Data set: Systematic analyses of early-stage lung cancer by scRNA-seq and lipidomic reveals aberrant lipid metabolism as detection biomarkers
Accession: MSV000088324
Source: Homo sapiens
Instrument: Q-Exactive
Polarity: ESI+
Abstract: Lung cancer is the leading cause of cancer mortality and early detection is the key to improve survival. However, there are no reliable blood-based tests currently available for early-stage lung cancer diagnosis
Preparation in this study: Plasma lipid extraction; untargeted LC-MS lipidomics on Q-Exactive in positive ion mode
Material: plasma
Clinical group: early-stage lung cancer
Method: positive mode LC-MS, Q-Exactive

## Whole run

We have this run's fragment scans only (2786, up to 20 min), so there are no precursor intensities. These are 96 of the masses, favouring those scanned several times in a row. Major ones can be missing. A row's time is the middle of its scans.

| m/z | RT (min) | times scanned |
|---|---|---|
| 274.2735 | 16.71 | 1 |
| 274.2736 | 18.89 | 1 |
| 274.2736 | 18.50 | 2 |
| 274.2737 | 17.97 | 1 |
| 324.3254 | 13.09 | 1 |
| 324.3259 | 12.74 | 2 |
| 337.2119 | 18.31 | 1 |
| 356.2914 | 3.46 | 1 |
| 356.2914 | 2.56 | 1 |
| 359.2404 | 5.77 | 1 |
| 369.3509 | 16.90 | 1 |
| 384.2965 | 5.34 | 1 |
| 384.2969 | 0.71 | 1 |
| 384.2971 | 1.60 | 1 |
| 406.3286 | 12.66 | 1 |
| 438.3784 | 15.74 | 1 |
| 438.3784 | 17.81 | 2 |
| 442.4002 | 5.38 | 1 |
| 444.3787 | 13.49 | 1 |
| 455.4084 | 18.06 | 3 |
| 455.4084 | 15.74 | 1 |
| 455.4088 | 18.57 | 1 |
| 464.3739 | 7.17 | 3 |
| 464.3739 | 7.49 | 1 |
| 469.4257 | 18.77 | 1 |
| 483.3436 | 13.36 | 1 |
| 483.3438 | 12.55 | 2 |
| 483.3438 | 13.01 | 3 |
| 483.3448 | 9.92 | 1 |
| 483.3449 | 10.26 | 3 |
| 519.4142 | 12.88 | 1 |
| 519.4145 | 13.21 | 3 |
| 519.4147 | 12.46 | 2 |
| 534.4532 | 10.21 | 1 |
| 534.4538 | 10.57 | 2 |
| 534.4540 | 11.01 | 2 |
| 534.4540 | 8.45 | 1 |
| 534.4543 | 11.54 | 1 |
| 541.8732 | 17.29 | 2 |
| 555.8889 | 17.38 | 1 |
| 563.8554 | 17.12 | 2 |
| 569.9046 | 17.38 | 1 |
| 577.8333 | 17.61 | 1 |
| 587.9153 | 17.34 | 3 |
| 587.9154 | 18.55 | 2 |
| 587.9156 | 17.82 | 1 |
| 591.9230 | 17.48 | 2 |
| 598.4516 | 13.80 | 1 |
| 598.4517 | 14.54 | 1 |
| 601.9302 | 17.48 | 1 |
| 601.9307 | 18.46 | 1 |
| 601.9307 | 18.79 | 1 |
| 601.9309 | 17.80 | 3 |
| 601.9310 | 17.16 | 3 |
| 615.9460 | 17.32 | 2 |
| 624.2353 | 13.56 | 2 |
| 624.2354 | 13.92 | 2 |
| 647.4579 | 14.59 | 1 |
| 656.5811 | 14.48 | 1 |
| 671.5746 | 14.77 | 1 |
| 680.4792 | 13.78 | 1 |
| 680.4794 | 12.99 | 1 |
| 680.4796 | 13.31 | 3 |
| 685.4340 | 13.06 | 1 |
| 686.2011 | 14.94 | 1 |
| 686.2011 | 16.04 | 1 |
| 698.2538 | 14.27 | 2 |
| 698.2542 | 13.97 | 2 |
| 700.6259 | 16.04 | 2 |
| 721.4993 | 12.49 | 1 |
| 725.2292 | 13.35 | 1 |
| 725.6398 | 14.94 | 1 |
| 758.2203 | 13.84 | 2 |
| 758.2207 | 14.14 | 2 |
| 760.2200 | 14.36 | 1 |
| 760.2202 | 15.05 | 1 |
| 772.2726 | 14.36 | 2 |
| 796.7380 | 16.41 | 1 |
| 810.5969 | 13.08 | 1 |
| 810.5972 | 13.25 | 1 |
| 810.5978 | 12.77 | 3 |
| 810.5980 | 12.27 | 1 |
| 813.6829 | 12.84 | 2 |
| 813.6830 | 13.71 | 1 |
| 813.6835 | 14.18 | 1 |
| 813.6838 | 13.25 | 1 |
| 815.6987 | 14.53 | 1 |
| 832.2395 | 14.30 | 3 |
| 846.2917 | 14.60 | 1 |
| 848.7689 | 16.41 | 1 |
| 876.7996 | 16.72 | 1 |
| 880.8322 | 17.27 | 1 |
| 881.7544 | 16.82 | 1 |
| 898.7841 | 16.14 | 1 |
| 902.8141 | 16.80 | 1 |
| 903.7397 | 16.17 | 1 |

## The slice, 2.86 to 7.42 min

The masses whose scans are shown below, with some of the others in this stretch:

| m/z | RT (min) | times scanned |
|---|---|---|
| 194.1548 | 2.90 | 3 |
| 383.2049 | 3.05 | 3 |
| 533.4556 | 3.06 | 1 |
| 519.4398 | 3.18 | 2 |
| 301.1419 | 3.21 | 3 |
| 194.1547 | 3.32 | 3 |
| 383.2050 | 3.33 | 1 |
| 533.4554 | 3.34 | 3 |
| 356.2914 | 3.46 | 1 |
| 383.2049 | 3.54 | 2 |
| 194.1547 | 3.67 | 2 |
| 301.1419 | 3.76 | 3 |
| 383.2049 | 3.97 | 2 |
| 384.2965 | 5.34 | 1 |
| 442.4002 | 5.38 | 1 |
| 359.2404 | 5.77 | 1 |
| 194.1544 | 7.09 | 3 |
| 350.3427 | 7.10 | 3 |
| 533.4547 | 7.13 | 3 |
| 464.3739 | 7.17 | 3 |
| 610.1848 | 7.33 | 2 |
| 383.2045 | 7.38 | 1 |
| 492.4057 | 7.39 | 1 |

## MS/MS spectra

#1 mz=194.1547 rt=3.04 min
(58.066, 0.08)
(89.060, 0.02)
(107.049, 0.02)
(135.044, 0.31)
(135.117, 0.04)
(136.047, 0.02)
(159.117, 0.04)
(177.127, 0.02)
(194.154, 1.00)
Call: C12H20NO+; most likely C12H19NO as [M+H]+. No structure assigned.

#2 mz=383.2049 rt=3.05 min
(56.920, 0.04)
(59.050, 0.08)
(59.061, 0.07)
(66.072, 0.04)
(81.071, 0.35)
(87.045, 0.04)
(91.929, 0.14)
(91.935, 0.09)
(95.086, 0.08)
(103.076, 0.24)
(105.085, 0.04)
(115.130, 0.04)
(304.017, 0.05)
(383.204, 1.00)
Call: Tentatively Tributyl citrate, CCCCOC(=O)CC(O)(CC(=O)OCCCC)C(=O)OCCCC (C18H32O7, [M+Na]+). This ion alone may not settle the call.
Fragment ions:
- 59.050 = C3H7O+
- 81.071 = C6H9+
- 87.045 = C4H7O2+
- 95.086 = C7H11+
- 103.076 = C5H11O2+
- 383.204 = C18H32NaO7+ precursor

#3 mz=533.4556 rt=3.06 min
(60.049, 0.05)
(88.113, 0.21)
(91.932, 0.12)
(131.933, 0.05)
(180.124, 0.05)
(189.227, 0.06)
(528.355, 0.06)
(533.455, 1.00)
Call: Ion formula C32H62NaO4+; adduct and structure open. This ion alone may not settle the call.

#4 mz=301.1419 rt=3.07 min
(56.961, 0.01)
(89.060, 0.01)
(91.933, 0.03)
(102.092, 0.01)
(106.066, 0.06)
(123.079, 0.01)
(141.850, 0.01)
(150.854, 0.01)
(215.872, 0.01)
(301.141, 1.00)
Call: Small ions: 106.066 C7H8N+, 89.060 C4H9O2+. Often a marker: 89.060 (polyethylene glycol unit); isomers are possible. Formula: undetermined. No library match.

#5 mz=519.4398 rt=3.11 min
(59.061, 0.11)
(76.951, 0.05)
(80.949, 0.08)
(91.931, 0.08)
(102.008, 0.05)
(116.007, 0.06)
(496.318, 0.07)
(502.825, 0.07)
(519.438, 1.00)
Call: Ion formula C31H60NaO4+; adduct and structure open. This ion alone may not settle the call.

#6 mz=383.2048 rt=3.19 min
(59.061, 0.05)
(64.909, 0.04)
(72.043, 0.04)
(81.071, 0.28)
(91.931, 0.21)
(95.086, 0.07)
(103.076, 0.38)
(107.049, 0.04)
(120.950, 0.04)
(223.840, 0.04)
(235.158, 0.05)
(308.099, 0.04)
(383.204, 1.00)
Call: Likely Tributyl citrate, CCCCOC(=O)CC(O)(CC(=O)OCCCC)C(=O)OCCCC (C18H32O7, [M+Na]+). This ion alone may not settle the call.
Fragment ions:
- 81.071 = C6H9+
- 95.086 = C7H11+
- 103.076 = C5H11O2+
- 107.049 = C7H7O+
- 383.204 = C18H32NaO7+ precursor

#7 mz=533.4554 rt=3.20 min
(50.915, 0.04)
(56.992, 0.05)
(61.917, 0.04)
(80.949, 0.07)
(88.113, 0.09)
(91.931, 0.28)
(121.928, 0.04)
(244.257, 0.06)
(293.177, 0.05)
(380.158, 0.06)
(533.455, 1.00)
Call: Ion formula C32H62NaO4+; adduct and structure open. This ion alone may not settle the call.

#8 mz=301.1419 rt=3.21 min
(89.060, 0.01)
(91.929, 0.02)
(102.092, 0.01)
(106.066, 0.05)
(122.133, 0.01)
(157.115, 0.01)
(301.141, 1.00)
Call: Small ions: 106.066 C7H8N+, 89.060 C4H9O2+. Often a marker: 89.060 (polyethylene glycol unit); isomers are possible. Formula: undetermined. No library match.

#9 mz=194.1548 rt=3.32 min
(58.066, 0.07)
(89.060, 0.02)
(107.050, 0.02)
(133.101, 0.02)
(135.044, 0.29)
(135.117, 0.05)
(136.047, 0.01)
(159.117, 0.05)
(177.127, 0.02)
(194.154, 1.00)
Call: C12H20NO+; most likely C12H19NO as [M+H]+. No structure assigned.

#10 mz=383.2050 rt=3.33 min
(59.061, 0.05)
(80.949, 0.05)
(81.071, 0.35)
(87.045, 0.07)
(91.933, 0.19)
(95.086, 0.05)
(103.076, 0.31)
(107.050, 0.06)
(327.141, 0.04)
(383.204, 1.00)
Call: Likely Tributyl citrate, CCCCOC(=O)CC(O)(CC(=O)OCCCC)C(=O)OCCCC (C18H32O7, [M+Na]+). Likely class: Carboxylic acids and derivatives. This ion alone may not settle the call.
Fragment ions:
- 81.071 = C6H9+
- 87.045 = C4H7O2+
- 95.086 = C7H11+
- 103.076 = C5H11O2+
- 107.050 = C7H7O+
- 327.141 = C14H24NaO7+ loss of C4H8
- 383.204 = C18H32NaO7+ precursor

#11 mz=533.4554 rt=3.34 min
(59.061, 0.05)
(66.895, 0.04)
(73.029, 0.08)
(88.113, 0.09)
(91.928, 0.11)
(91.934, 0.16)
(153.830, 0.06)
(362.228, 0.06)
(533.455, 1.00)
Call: Ion formula C32H62NaO4+; adduct and structure open. This ion alone may not settle the call.

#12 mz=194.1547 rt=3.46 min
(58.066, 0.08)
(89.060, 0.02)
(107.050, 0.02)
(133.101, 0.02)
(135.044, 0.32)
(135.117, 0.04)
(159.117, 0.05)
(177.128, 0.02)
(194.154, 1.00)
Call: C12H20NO+; most likely C12H19NO as [M+H]+. No structure assigned.

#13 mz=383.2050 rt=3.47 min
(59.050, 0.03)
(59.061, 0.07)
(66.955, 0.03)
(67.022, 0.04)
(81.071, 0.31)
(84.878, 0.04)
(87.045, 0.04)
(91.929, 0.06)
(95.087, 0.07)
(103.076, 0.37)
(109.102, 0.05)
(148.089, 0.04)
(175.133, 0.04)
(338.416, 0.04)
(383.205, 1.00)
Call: Small ions: 109.102 C8H13+, 95.087 C7H11+, 87.045 C4H7O2+, 81.071 C6H9+, 59.061 C2H7N2+, 59.050 C3H7O+. Candidate ion formulas, none certain: C20H31O7+, score 0.47. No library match.

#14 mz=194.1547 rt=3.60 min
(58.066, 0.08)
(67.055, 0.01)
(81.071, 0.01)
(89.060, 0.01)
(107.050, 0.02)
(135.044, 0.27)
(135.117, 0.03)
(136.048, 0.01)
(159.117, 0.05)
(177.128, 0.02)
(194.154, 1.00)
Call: C12H20NO+; most likely C12H19NO as [M+H]+. No structure assigned.

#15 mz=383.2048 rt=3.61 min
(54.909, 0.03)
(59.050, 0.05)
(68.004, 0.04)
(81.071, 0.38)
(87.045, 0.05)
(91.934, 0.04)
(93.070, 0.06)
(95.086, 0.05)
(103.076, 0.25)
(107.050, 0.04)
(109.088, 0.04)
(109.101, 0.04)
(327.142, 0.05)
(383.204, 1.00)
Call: Best ion formula, uncertain: C16H27N6O5+. The call may need more than this one scan.
Fragment ions:
- 59.050 = C3H7O+
- 81.071 = C6H9+
- 87.045 = C4H7O2+
- 93.070 = C7H9+
- 95.086 = C7H11+
- 103.076 = C5H11O2+
- 107.050 = C7H7O+
- 109.101 = C8H13+
- 327.142 = C12H19N6O5+ loss of C4H8
- 383.204 = C16H27N6O5+ precursor
Possible structures for C16H26N6O5 [M+H]+ (probability):
- PyroGlu-Pro-Arg, NC(N)=NCCCC(NC(=O)C1CCCN1C(=O)C1CCC(=O)N1)C(=O)O (26%)
- none of these (74%)

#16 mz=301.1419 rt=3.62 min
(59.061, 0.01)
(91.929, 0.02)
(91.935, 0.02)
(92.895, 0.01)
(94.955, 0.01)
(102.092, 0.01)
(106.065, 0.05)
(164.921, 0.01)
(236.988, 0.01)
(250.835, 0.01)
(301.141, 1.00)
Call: Best ion formula, uncertain: C18H21O4+. Possibly formed in the source.

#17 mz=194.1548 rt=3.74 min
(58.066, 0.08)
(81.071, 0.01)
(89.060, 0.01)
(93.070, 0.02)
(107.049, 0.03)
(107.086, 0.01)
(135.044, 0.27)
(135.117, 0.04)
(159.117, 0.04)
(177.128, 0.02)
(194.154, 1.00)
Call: C12H20NO+; most likely C12H19NO as [M+H]+. No structure assigned.

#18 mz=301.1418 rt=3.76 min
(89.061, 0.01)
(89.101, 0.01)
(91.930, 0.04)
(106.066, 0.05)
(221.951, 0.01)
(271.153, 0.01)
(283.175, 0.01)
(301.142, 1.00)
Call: Small ions: 106.066 C7H8N+, 89.061 C4H9O2+. Often a marker: 89.061 (polyethylene glycol unit); isomers are possible. Formula: undetermined. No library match.

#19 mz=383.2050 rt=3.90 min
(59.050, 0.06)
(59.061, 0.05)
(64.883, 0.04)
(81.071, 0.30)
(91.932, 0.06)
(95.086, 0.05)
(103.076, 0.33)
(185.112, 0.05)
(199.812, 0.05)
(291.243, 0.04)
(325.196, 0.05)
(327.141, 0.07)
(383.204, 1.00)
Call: Likely Tributyl citrate, CCCCOC(=O)CC(O)(CC(=O)OCCCC)C(=O)OCCCC (C18H32O7, [M+Na]+). This scan alone may not settle the call.
Fragment ions:
- 59.050 = C3H7O+
- 81.071 = C6H9+
- 95.086 = C7H11+
- 103.076 = C5H11O2+
- 325.196 = C16H30NaO5+ loss of C2H2O2
- 327.141 = C14H24NaO7+ loss of C4H8
- 383.204 = C18H32NaO7+ precursor
Possible structures for C18H32O7 [M+Na]+ (probability):
- Tributyl citrate, CCCCOC(=O)CC(O)(CC(=O)OCCCC)C(=O)OCCCC (71%)
- none of these (29%)

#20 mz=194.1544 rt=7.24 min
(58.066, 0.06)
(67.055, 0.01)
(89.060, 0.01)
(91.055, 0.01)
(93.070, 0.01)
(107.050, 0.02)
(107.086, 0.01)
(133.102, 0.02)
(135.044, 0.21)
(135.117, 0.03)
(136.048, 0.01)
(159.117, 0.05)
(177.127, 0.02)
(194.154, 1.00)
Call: C12H20NO+; most likely C12H19NO as [M+H]+. No structure assigned.

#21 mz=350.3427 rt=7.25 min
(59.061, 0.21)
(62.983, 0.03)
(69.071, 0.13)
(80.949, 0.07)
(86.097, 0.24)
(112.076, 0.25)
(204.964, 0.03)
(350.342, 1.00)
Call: C23H44NO+; most likely C23H43NO as [M+H]+. No structure assigned.
Fragment ions:
- 69.071 = C5H9+
- 86.097 = C5H12N+
- 112.076 = C6H10NO+
- 350.342 = C23H44NO+ precursor

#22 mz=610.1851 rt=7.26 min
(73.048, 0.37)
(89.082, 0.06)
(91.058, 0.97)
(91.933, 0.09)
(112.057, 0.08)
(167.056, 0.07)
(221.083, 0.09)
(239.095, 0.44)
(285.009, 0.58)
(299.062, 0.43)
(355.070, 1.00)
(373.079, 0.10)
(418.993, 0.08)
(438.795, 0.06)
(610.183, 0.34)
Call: Reads as siloxane background ion.

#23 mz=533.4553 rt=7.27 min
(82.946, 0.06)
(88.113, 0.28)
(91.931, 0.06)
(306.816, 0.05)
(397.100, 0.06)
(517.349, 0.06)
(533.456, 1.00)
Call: Ion formula C32H62NaO4+; adduct and structure open. This ion alone may not settle the call.

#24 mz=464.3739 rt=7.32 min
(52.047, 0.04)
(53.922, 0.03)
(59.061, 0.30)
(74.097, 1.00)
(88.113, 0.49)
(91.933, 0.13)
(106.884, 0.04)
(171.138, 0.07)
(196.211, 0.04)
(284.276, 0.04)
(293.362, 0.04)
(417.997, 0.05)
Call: Best ion formula, uncertain: C28H50NO4+. This scan alone may not settle the call.
Fragment ions:
- 74.097 = C4H12N+
- 88.113 = C5H14N+
- 171.138 = C10H19O2+

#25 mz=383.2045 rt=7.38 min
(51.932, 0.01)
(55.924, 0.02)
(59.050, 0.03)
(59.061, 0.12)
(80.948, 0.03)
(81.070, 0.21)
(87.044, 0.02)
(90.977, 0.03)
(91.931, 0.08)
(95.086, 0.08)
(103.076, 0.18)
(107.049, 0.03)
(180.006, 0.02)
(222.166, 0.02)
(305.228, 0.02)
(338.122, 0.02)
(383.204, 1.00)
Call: Likely Tributyl citrate, CCCCOC(=O)CC(O)(CC(=O)OCCCC)C(=O)OCCCC (C18H32O7, [M+Na]+). This scan alone may not settle the call.
Fragment ions:
- 59.050 = C3H7O+
- 81.070 = C6H9+
- 87.044 = C4H7O2+
- 95.086 = C7H11+
- 103.076 = C5H11O2+
- 107.049 = C7H7O+
- 383.204 = C18H32NaO7+ precursor
Possible structures for C18H32O7 [M+Na]+ (probability):
- Tributyl citrate, CCCCOC(=O)CC(O)(CC(=O)OCCCC)C(=O)OCCCC (73%)
- none of these (27%)

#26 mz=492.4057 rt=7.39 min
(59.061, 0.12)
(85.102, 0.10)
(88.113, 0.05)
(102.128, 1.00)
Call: Best ion formula, uncertain: C30H54NO4+.
Fragment ions:
- 85.102 = C6H13+
- 88.113 = C5H14N+
- 102.128 = C6H16N+

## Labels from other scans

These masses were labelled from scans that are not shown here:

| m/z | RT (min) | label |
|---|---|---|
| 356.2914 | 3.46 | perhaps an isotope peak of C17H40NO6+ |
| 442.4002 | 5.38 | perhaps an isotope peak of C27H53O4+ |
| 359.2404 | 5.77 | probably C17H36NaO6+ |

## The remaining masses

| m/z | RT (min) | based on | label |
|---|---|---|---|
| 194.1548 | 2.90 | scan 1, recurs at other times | probably C12H19NO [M+H]+ (perhaps background, or a peak's tail) |
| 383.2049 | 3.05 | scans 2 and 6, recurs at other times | likely Tributyl citrate, C18H32O7 [M+Na]+, usually a lab contaminant (perhaps background, or a peak's tail) |
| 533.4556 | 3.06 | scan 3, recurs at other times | probably C32H62NaO4+ (perhaps background, or a peak's tail) |
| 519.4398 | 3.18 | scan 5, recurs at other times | probably C31H60NaO4+ (perhaps background, or a peak's tail) |
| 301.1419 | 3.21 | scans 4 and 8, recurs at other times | unknown (perhaps background, or a peak's tail) |
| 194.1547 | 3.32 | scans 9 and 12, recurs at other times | probably C12H19NO [M+H]+ (perhaps background, or a peak's tail) |
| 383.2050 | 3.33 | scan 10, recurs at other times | likely Tributyl citrate, C18H32O7 [M+Na]+, usually a lab contaminant (perhaps background, or a peak's tail) |
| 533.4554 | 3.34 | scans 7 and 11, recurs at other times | probably C32H62NaO4+ (perhaps background, or a peak's tail) |
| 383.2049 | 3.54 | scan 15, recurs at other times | tentatively C16H27N6O5+ (perhaps background, or a peak's tail) |
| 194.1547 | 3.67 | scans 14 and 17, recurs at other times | probably C12H19NO [M+H]+ (perhaps background, or a peak's tail) |
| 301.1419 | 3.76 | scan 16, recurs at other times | tentatively C18H21O4+ (perhaps background, or a peak's tail) |
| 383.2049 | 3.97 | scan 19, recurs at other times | likely Tributyl citrate, C18H32O7 [M+Na]+, usually a lab contaminant (perhaps background, or a peak's tail) |
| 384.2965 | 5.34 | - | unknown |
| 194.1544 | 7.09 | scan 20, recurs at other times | probably C12H19NO [M+H]+ (perhaps background, or a peak's tail) |
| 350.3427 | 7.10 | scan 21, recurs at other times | probably C23H43NO [M+H]+ (perhaps background, or a peak's tail) |
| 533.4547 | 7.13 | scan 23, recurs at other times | probably C32H62NaO4+ (perhaps background, or a peak's tail) |
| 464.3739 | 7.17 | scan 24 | tentatively C28H50NO4+ |
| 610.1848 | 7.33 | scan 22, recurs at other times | probably a siloxane background ion (perhaps background, or a peak's tail) |
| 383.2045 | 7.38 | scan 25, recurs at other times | likely Tributyl citrate, C18H32O7 [M+Na]+, usually a lab contaminant (perhaps background, or a peak's tail) |
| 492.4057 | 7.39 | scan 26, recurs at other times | tentatively C30H54NO4+ (perhaps background, or a peak's tail) |